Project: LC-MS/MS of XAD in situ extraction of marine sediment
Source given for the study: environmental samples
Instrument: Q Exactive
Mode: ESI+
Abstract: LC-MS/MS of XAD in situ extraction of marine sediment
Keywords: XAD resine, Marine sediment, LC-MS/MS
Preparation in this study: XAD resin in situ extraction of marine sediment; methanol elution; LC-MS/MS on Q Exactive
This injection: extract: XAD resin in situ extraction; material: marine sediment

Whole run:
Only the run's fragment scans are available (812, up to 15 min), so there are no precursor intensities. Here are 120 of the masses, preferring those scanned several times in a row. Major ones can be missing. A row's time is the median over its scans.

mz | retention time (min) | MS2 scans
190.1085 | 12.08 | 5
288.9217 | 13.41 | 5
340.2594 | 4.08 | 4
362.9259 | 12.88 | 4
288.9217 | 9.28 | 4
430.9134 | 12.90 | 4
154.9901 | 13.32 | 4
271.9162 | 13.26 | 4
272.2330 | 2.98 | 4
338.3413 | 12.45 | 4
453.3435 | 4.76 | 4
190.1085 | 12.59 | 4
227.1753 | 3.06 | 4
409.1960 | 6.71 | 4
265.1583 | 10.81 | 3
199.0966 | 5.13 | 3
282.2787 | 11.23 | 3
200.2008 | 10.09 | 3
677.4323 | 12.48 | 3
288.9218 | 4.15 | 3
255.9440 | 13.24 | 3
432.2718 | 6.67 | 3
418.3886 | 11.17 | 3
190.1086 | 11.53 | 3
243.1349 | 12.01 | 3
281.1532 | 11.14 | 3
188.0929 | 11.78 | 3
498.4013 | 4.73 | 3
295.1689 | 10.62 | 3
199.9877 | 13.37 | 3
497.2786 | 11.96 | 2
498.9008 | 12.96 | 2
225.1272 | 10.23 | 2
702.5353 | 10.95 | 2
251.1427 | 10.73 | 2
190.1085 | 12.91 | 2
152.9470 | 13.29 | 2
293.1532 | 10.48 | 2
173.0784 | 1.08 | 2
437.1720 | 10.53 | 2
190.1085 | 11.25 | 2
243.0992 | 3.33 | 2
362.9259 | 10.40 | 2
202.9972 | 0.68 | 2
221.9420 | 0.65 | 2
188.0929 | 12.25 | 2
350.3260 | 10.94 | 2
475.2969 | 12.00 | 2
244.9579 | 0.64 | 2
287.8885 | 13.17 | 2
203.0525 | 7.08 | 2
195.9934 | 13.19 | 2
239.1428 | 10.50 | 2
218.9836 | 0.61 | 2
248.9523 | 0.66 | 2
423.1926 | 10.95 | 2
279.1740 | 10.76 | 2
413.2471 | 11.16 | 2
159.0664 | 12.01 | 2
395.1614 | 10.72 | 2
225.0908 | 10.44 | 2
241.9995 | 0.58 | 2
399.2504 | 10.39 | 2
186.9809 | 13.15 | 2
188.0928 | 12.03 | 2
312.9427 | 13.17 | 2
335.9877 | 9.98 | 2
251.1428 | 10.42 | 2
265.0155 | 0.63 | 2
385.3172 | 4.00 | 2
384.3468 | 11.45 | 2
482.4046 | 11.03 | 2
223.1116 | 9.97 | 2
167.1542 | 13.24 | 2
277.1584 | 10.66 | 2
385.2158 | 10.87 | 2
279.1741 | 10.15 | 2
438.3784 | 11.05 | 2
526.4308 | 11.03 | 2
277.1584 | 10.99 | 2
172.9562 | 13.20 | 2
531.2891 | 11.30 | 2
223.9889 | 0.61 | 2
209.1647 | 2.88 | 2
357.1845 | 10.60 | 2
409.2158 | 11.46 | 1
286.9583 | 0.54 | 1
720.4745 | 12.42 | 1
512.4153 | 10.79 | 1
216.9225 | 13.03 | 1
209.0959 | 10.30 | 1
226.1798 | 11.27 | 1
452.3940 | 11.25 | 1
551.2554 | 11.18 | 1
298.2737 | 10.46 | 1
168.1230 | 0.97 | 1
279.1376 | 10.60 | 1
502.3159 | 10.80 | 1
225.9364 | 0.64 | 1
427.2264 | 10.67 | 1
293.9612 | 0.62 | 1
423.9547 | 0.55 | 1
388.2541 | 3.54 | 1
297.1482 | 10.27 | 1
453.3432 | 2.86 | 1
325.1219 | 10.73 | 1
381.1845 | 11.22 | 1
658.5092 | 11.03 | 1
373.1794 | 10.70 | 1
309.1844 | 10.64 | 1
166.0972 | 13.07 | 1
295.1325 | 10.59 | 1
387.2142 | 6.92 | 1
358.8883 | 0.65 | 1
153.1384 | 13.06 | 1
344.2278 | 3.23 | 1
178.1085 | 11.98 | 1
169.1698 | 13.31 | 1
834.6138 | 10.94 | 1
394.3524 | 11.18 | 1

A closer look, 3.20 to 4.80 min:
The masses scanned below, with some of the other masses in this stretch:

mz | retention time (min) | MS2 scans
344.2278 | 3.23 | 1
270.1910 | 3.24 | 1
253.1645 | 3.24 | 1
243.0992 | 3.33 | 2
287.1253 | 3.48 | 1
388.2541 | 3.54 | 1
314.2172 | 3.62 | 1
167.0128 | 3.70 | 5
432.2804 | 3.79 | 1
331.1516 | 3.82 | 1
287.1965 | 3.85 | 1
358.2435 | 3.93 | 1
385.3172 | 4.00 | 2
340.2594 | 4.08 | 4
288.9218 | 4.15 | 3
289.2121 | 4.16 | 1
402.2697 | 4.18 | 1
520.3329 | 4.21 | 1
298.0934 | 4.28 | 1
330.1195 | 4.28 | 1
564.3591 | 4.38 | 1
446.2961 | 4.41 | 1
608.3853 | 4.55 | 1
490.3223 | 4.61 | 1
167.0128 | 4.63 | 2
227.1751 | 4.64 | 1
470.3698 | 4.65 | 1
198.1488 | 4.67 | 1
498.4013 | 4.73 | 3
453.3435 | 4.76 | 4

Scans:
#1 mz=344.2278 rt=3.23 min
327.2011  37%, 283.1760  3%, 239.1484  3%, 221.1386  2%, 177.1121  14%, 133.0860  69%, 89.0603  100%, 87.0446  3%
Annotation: Best structure, with high confidence: heptaethylene glycol, OCCOCCOCCOCCOCCOCCOCCO (C14H30O8, [M+NH4]+).
Possible structures for C14H30O8 [M+NH4]+ (probability): heptaethylene glycol, OCCOCCOCCOCCOCCOCCOCCO: 0.96; something else: 0.04
Peaks: 89.0603 C4H9O2+; 133.0860 C6H13O3+; 177.1121 C8H17O4+

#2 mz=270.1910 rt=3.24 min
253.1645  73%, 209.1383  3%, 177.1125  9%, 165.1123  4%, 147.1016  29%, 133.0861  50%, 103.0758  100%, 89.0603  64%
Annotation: Best structure, with high confidence: 2,5,8,11,14-Pentaoxahexadecan-16-ol, COCCOCCOCCOCCOCCO (C11H24O6, [M+NH4]+).
Possible structures for C11H24O6 [M+NH4]+ (probability): 2,5,8,11,14-Pentaoxahexadecan-16-ol, COCCOCCOCCOCCOCCO: 0.95; something else: 0.05
Peaks: 89.0603 C4H9O2+; 103.0758 C5H11O2+; 133.0861 C6H13O3+; 147.1016 C7H15O3+; 177.1125 C8H17O4+; 253.1645 C11H25O6+ loss of NH3

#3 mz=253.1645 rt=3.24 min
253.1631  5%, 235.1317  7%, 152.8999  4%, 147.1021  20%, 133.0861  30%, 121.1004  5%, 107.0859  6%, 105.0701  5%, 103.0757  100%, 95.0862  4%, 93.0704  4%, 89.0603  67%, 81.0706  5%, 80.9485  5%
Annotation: Elutes with scan 2, and together they fit one molecule, C11H24O6, as [M+NH4]+ there and [M+H]+ here. That would make the ion C11H25O6+.
Peaks: 81.0706 C6H9+; 89.0603 C4H9O2+ loss of C7H16O4; 95.0862 C7H11+; 103.0757 C5H11O2+ loss of C6H14O4; 105.0701 C8H9+; 107.0859 C8H11+; 133.0861 C6H13O3+ loss of C5H12O3; 147.1021 C7H15O3+ loss of C4H10O3; 253.1631 C11H25O6+ (precursor)

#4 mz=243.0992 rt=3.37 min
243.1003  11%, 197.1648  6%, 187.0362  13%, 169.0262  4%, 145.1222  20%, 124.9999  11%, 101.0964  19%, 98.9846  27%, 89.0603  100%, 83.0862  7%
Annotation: [M+H]+ of C8H19O6P; best candidate, uncertain: 2-(2-butoxyethoxy)ethyl dihydrogen phosphate, CCCCOCCOCCOP(=O)(O)O.
Possible structures for C8H19O6P [M+H]+ (probability): 2-(2-butoxyethoxy)ethyl dihydrogen phosphate, CCCCOCCOCCOP(=O)(O)O: 0.65; something else: 0.35
Peaks: 83.0862 C6H11+; 89.0603 C4H9O2+ loss of C4H11O4P; 98.9846 H4O4P+ loss of C8H16O2; 101.0964 C6H13O+ loss of C2H7O5P; 124.9999 C2H6O4P+ loss of C6H14O2; 145.1222 C8H17O2+ loss of H3PO4; 187.0362 C4H12O6P+ loss of C4H8; 243.1003 C8H20O6P+ (precursor)

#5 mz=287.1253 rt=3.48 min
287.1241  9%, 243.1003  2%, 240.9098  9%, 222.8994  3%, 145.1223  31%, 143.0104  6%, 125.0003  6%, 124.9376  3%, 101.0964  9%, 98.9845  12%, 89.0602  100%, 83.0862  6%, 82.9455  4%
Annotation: Ion C10H24O7P+, likely [M+H]+ of C10H23O7P; structure open. Class: Organic phosphoric acids and derivatives.
Possible structures for C10H23O7P [M+H]+ (probability): CCCCOCCOCCOP(=O)(O)OCCO (in silico): 0.10; 2-[2-(2-butoxyethoxy)ethoxy]ethyl dihydrogen phosphate, CCCCOCCOCCOCCOP(=O)(O)O (in silico): 0.03; something else: 0.87
Peaks: 83.0862 C6H11+; 89.0602 C4H9O2+ loss of C6H15O5P; 98.9845 H4O4P+ loss of C10H20O3; 101.0964 C6H13O+ loss of C4H11O6P; 125.0003 C2H6O4P+ loss of C8H18O3; 143.0104 C2H8O5P+ loss of C8H16O2; 145.1223 C8H17O2+ loss of C2H7O5P; 287.1241 C10H24O7P+ (precursor)

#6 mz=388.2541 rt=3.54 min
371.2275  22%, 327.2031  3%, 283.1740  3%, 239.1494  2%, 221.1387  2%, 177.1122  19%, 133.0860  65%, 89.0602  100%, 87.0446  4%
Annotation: [M+NH4]+ of C16H34O9: Octaethylene glycol, OCCOCCOCCOCCOCCOCCOCCOCCO, or an isomer much like it.
Possible structures for C16H34O9 [M+NH4]+ (probability): Octaethylene glycol, OCCOCCOCCOCCOCCOCCOCCOCCO: 0.46; something else: 0.54
Peaks: 89.0602 C4H9O2+; 133.0860 C6H13O3+; 177.1122 C8H17O4+; 371.2275 C16H35O9+ loss of NH3

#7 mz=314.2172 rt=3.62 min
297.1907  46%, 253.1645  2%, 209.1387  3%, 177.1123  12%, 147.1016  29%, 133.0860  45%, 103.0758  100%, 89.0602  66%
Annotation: [M+NH4]+ of C13H28O7, probably hexaethylene glycol monomethyl ether, COCCOCCOCCOCCOCCOCCO. Class: Organooxygen compounds.
Possible structures for C13H28O7 [M+NH4]+ (probability): hexaethylene glycol monomethyl ether, COCCOCCOCCOCCOCCOCCO: 0.80; something else: 0.20
Peaks: 89.0602 C4H9O2+; 103.0758 C5H11O2+; 133.0860 C6H13O3+; 147.1016 C7H15O3+; 297.1907 C13H29O7+ loss of NH3

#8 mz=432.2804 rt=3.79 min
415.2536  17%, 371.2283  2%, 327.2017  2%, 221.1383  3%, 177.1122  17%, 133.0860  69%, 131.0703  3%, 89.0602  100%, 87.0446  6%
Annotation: [M+NH4]+ of C18H38O10: Nonaethylene glycol, OCCOCCOCCOCCOCCOCCOCCOCCOCCO, or an isomer much like it.
Possible structures for C18H38O10 [M+NH4]+ (probability): Nonaethylene glycol, OCCOCCOCCOCCOCCOCCOCCOCCOCCO: 0.44; something else: 0.56
Peaks: 87.0446 C4H7O2+; 89.0602 C4H9O2+; 133.0860 C6H13O3+; 177.1122 C8H17O4+

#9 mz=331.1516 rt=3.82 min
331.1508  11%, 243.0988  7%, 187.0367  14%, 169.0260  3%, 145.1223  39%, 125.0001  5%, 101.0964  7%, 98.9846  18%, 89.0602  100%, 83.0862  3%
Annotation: Ion C12H28O8P+, likely [M+H]+ of C12H27O8P; structure open.
Possible structures for C12H27O8P [M+H]+ (probability): CCCCOCCOCCOP(=O)(O)OCCOCCO (in silico): 0.19; CCCCOCCOCCOCCOCCOP(=O)(O)O: 0.03; something else: 0.78
Peaks: 89.0602 C4H9O2+; 98.9846 H4O4P+; 101.0964 C6H13O+; 125.0001 C2H6O4P+; 145.1223 C8H17O2+ loss of C4H11O6P; 187.0367 C4H12O6P+ loss of C8H16O2; 331.1508 C12H28O8P+ (precursor)

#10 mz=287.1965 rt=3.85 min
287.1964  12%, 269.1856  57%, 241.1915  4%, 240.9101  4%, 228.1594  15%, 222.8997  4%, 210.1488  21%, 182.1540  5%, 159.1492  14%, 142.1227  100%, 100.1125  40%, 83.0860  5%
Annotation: Ion C14H27N2O4+, likely [M+H]+ of C14H26N2O4; structure open.
Possible structures for C14H26N2O4 [M+H]+ (probability): CC(=O)NCCCCCCNC(=O)CCCCC(=O)O (in silico): 0.17; something else: 0.83
Peaks: 83.0860 C6H11+; 100.1125 C6H14N+ loss of C8H13NO4; 142.1227 C8H16NO+ loss of C6H11NO3; 159.1492 C8H19N2O+ loss of C6H8O3; 182.1540 C11H20NO+ loss of C3H7NO3; 210.1488 C12H20NO2+ loss of C2H7NO2; 228.1594 C12H22NO3+ loss of C2H5NO; 287.1964 C14H27N2O4+ (precursor)

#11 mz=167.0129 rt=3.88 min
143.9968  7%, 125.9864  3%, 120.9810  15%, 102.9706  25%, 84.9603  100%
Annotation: Likely inorganic or metal-containing ion.

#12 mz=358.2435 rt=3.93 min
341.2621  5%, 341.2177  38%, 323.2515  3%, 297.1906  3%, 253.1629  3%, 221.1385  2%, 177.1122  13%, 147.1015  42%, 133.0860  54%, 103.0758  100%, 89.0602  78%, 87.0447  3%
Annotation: [M+NH4]+ of C15H32O8, probably COCCOCCOCCOCCOCCOCCOCCO. Class: Organooxygen compounds.
Possible structures for C15H32O8 [M+NH4]+ (probability): COCCOCCOCCOCCOCCOCCOCCO: 0.76; something else: 0.24
Peaks: 89.0602 C4H9O2+; 103.0758 C5H11O2+; 133.0860 C6H13O3+; 147.1015 C7H15O3+; 177.1122 C8H17O4+; 341.2177 C15H33O8+ loss of NH3

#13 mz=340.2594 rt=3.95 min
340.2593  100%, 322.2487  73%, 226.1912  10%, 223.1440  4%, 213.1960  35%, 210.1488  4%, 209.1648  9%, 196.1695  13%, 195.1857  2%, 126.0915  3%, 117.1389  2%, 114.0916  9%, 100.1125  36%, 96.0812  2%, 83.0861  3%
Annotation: Ion C18H34N3O3+, likely [M+H]+ of C18H33N3O3; structure open.
Possible structures for C18H33N3O3 [M+H]+ (probability): O=C1CCCCCNC(=O)CCCCC(=O)NCCCCCCN1 (in silico): 0.17; O=C1CCCCCNC(=O)CCCCCNC(=O)CCCCCN1: 0.12; something else: 0.71
Peaks: 100.1125 C6H14N+; 114.0916 C6H12NO+; 126.0915 C7H12NO+; 196.1695 C12H22NO+ loss of C6H12N2O2; 209.1648 C12H21N2O+ loss of C6H13NO2; 210.1488 C12H20NO2+ loss of C6H14N2O; 213.1960 C12H25N2O+ loss of C6H9NO2; 223.1440 C12H19N2O2+ loss of C6H15NO; 226.1912 C12H24N3O+ loss of C6H10O2; 340.2593 C18H34N3O3+ (precursor)

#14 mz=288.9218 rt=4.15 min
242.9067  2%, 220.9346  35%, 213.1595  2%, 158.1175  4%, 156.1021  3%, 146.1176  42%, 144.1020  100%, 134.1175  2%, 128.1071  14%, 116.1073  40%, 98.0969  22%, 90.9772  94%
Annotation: Likely inorganic or metal-containing ion. This scan alone may not settle the call.

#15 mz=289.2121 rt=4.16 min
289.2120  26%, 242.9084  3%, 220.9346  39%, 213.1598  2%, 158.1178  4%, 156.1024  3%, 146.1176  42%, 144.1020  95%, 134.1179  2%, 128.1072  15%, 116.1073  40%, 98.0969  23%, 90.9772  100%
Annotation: Composition C14H29N2O4+; not identified further.
Peaks: 98.0969 C6H12N+ loss of C8H17NO4; 116.1073 C6H14NO+ loss of C8H15NO3; 128.1072 C7H14NO+ loss of C7H15NO3; 144.1020 C7H14NO2+ loss of C7H15NO2; 146.1176 C7H16NO2+ loss of C7H13NO2; 158.1178 C8H16NO2+ loss of C6H13NO2; 289.2120 C14H29N2O4+ (precursor)

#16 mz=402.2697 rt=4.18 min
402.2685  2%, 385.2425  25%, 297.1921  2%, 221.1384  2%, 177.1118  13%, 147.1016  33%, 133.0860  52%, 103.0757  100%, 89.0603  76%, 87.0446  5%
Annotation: [M+NH4]+ of C17H36O9, probably COCCOCCOCCOCCOCCOCCOCCOCCO.
Possible structures for C17H36O9 [M+NH4]+ (probability): COCCOCCOCCOCCOCCOCCOCCOCCO: 0.77; something else: 0.23
Peaks: 87.0446 C4H7O2+; 89.0603 C4H9O2+; 103.0757 C5H11O2+; 133.0860 C6H13O3+; 147.1016 C7H15O3+; 177.1118 C8H17O4+; 402.2685 C17H40NO9+ (precursor)

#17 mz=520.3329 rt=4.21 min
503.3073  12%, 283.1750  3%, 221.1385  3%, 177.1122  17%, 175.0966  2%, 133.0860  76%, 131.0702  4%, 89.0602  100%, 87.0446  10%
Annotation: undecaethylene glycol, C22H46O12, [M+NH4]+, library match (level 2). SMILES OCCOCCOCCOCCOCCOCCOCCOCCOCCOCCOCCO Regioisomers cannot be ruled out by MS2.
Peaks: 87.0446 C4H7O2+; 89.0602 C4H9O2+; 131.0702 C6H11O3+; 133.0860 C6H13O3+; 175.0966 C8H15O4+; 177.1122 C8H17O4+; 221.1385 C10H21O5+; 503.3073 C22H47O12+ loss of NH3

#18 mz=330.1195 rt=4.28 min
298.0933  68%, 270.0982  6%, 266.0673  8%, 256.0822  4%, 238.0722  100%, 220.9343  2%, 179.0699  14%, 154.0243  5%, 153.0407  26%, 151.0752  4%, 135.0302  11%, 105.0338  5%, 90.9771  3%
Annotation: Ion formula probably C15H16N5O4+.
Peaks: 105.0338 C7H5O+; 135.0302 C5H3N4O+ loss of C10H13NO3; 153.0407 C5H5N4O2+ loss of C10H11NO2; 154.0243 C5H4N3O3+ loss of C10H12N2O; 179.0699 C10H11O3+ loss of C5H5N5O; 238.0722 C12H8N5O+ loss of C3H8O3; 266.0673 C13H8N5O2+

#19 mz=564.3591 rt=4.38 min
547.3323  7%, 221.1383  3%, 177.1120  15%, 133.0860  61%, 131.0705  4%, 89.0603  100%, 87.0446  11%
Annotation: C24H50O13, seen as [M+NH4]+. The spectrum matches dodecaethylene glycol, OCCOCCOCCOCCOCCOCCOCCOCCOCCOCCOCCOCCO (MSI level 2).
Peaks: 87.0446 C4H7O2+; 89.0603 C4H9O2+; 131.0705 C6H11O3+; 133.0860 C6H13O3+; 177.1120 C8H17O4+; 221.1383 C10H21O5+; 547.3323 C24H51O13+ loss of NH3

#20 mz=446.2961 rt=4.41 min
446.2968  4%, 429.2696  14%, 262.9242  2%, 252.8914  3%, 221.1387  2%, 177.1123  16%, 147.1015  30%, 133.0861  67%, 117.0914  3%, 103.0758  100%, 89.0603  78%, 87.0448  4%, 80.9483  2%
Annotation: Ion C19H44NO10+, likely [M+NH4]+ of C19H40O10; structure open.
Possible structures for C19H40O10 [M+NH4]+ (probability): nonaethylene glycol monomethyl ether, COCCOCCOCCOCCOCCOCCOCCOCCOCCO: 0.50; something else: 0.50
Peaks: 87.0448 C4H7O2+; 89.0603 C4H9O2+; 103.0758 C5H11O2+; 133.0861 C6H13O3+; 147.1015 C7H15O3+; 177.1123 C8H17O4+; 429.2696 C19H41O10+ loss of NH3; 446.2968 C19H44NO10+ (precursor)

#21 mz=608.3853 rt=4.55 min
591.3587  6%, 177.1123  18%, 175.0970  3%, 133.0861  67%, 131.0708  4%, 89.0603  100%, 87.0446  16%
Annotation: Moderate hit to HO-PEG13-OH, OCCOCCOCCOCCOCCOCCOCCOCCOCCOCCOCCOCCOCCO; C26H54O14 as [M+NH4]+. The formula is firmer than the structure.
Peaks: 87.0446 C4H7O2+; 89.0603 C4H9O2+; 133.0861 C6H13O3+; 177.1123 C8H17O4+

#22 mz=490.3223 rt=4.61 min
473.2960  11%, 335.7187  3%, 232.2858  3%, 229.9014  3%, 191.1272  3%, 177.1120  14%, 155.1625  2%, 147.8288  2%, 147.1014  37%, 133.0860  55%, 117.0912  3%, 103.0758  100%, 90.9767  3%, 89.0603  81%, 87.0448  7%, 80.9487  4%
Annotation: [M+NH4]+ of C21H44O11, probably COCCOCCOCCOCCOCCOCCOCCOCCOCCOCCO.
Possible structures for C21H44O11 [M+NH4]+ (probability): COCCOCCOCCOCCOCCOCCOCCOCCOCCOCCO: 0.75; something else: 0.25
Peaks: 87.0448 C4H7O2+; 89.0603 C4H9O2+; 103.0758 C5H11O2+; 133.0860 C6H13O3+; 147.1014 C7H15O3+; 177.1120 C8H17O4+; 473.2960 C21H45O11+ loss of NH3

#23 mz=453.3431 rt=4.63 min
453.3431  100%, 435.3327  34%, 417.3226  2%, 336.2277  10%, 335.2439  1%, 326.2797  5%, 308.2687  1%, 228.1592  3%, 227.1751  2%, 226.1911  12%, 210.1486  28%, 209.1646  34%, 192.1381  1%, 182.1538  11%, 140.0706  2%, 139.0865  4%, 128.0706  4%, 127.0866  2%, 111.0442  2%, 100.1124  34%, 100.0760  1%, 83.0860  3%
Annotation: Composition C24H45N4O4+; not identified further.
Peaks: 83.0860 C6H11+; 100.1124 C6H14N+; 111.0442 C6H7O2+; 127.0866 C6H11N2O+; 128.0706 C6H10NO2+; 139.0865 C7H11N2O+; 140.0706 C7H10NO2+; 182.1538 C11H20NO+; 209.1646 C12H21N2O+; 210.1486 C12H20NO2+; 228.1592 C12H22NO3+; 417.3226 C24H41N4O2+ loss of 2 H2O; 453.3431 C24H45N4O4+ (precursor)

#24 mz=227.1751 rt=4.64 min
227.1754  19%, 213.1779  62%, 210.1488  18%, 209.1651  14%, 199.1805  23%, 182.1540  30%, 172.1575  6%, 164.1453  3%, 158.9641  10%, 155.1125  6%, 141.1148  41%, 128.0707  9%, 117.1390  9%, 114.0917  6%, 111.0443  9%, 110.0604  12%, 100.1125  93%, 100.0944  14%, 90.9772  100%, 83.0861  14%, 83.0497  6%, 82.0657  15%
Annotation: Composition C12H23N2O2+; not identified further.
Peaks: 82.0657 C5H8N+ loss of C7H15NO2; 83.0497 C5H7O+ loss of C7H16N2O; 83.0861 C6H11+ loss of C6H12N2O2; 100.1125 C6H14N+ loss of C6H9NO2; 110.0604 C6H8NO+ loss of C6H15NO; 111.0443 C6H7O2+ loss of C6H16N2; 114.0917 C6H12NO+ loss of C6H11NO; 117.1390 C6H17N2+ loss of C6H6O2; 128.0707 C6H10NO2+ loss of C6H13N; 182.1540 C11H20NO+ loss of CH3NO; 199.1805 C11H23N2O+ loss of CO; 209.1651 C12H21N2O+ loss of H2O; 210.1488 C12H20NO2+ loss of NH3; 227.1754 C12H23N2O2+ (precursor)

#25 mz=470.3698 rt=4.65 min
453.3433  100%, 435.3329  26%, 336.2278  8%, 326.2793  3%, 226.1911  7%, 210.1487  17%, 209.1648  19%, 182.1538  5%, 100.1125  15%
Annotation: Composition C24H48N5O4+; not identified further.

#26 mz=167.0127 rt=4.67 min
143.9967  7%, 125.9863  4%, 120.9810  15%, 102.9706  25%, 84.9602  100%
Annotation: Likely inorganic or metal-containing ion.

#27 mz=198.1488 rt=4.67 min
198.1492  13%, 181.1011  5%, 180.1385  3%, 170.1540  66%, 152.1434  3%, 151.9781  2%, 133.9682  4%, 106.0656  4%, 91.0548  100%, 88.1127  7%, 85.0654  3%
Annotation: Composition C11H20NO2+; not identified further.
Peaks: 88.1127 C5H14N+ loss of C6H6O2; 91.0548 C7H7+; 170.1540 C10H20NO+ loss of CO; 198.1492 C11H20NO2+ (precursor)

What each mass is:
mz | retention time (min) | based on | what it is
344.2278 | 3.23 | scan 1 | heptaethylene glycol, C14H30O8 [M+NH4]+, usually a lab contaminant
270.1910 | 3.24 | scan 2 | 2,5,8,11,14-Pentaoxahexadecan-16-ol, C11H24O6 [M+NH4]+, usually a lab contaminant
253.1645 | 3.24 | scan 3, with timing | probably [M+H]+ of the molecule that gives 270.1910 (2,5,8,11,14-Pentaoxahexadecan-16-ol), usually a lab contaminant
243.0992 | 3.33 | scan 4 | tentatively 2-(2-butoxyethoxy)ethyl dihydrogen phosphate, C8H19O6P [M+H]+, usually a lab contaminant
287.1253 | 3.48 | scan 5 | probably C10H23O7P [M+H]+
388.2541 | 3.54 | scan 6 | Octaethylene glycol or an isomer, C16H34O9 [M+NH4]+, usually a lab contaminant
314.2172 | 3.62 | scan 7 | likely hexaethylene glycol monomethyl ether, C13H28O7 [M+NH4]+, usually a lab contaminant
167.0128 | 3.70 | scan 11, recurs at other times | probably an inorganic or metal-containing ion (perhaps background, or a peak's tail)
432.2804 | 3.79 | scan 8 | Nonaethylene glycol or an isomer, C18H38O10 [M+NH4]+, usually a lab contaminant
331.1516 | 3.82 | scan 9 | probably C12H27O8P [M+H]+
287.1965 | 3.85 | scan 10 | probably C14H26N2O4 [M+H]+
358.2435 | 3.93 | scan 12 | likely COCCOCCOCCOCCOCCOCCOCCO, C15H32O8 [M+NH4]+, usually a lab contaminant
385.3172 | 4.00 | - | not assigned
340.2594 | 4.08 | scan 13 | probably C18H33N3O3 [M+H]+
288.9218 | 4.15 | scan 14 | probably an inorganic or metal-containing ion
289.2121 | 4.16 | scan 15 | C14H29N2O4+
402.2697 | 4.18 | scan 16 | likely COCCOCCOCCOCCOCCOCCOCCOCCO, C17H36O9 [M+NH4]+, usually a lab contaminant
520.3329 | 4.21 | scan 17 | putatively undecaethylene glycol, C22H46O12 [M+NH4]+, usually a lab contaminant
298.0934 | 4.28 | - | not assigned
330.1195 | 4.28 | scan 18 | tentatively C15H16N5O4+
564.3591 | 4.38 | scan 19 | putatively dodecaethylene glycol, C24H50O13 [M+NH4]+, usually a lab contaminant
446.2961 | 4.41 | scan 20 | probably C19H40O10 [M+NH4]+, in a PEG-type series, so probably a contaminant
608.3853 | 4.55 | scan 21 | tentatively HO-PEG13-OH or an isomer, C26H54O14 [M+NH4]+, usually a lab contaminant
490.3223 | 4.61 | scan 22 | likely COCCOCCOCCOCCOCCOCCOCCOCCOCCOCCO, C21H44O11 [M+NH4]+, usually a lab contaminant
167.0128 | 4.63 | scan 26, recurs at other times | probably an inorganic or metal-containing ion (perhaps background, or a peak's tail)
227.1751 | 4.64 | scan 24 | C12H23N2O2+
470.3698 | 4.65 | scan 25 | probably C24H48N5O4+
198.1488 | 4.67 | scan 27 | C11H20NO2+
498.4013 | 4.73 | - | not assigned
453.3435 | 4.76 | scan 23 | C24H45N4O4+

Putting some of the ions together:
- At 3.24 min, 2 masses probably come from one molecule, 2,5,8,11,14-Pentaoxahexadecan-16-ol (C11H24O6), usually a lab contaminant: 270.1910 [M+NH4]+ and 253.1645 [M+H]+.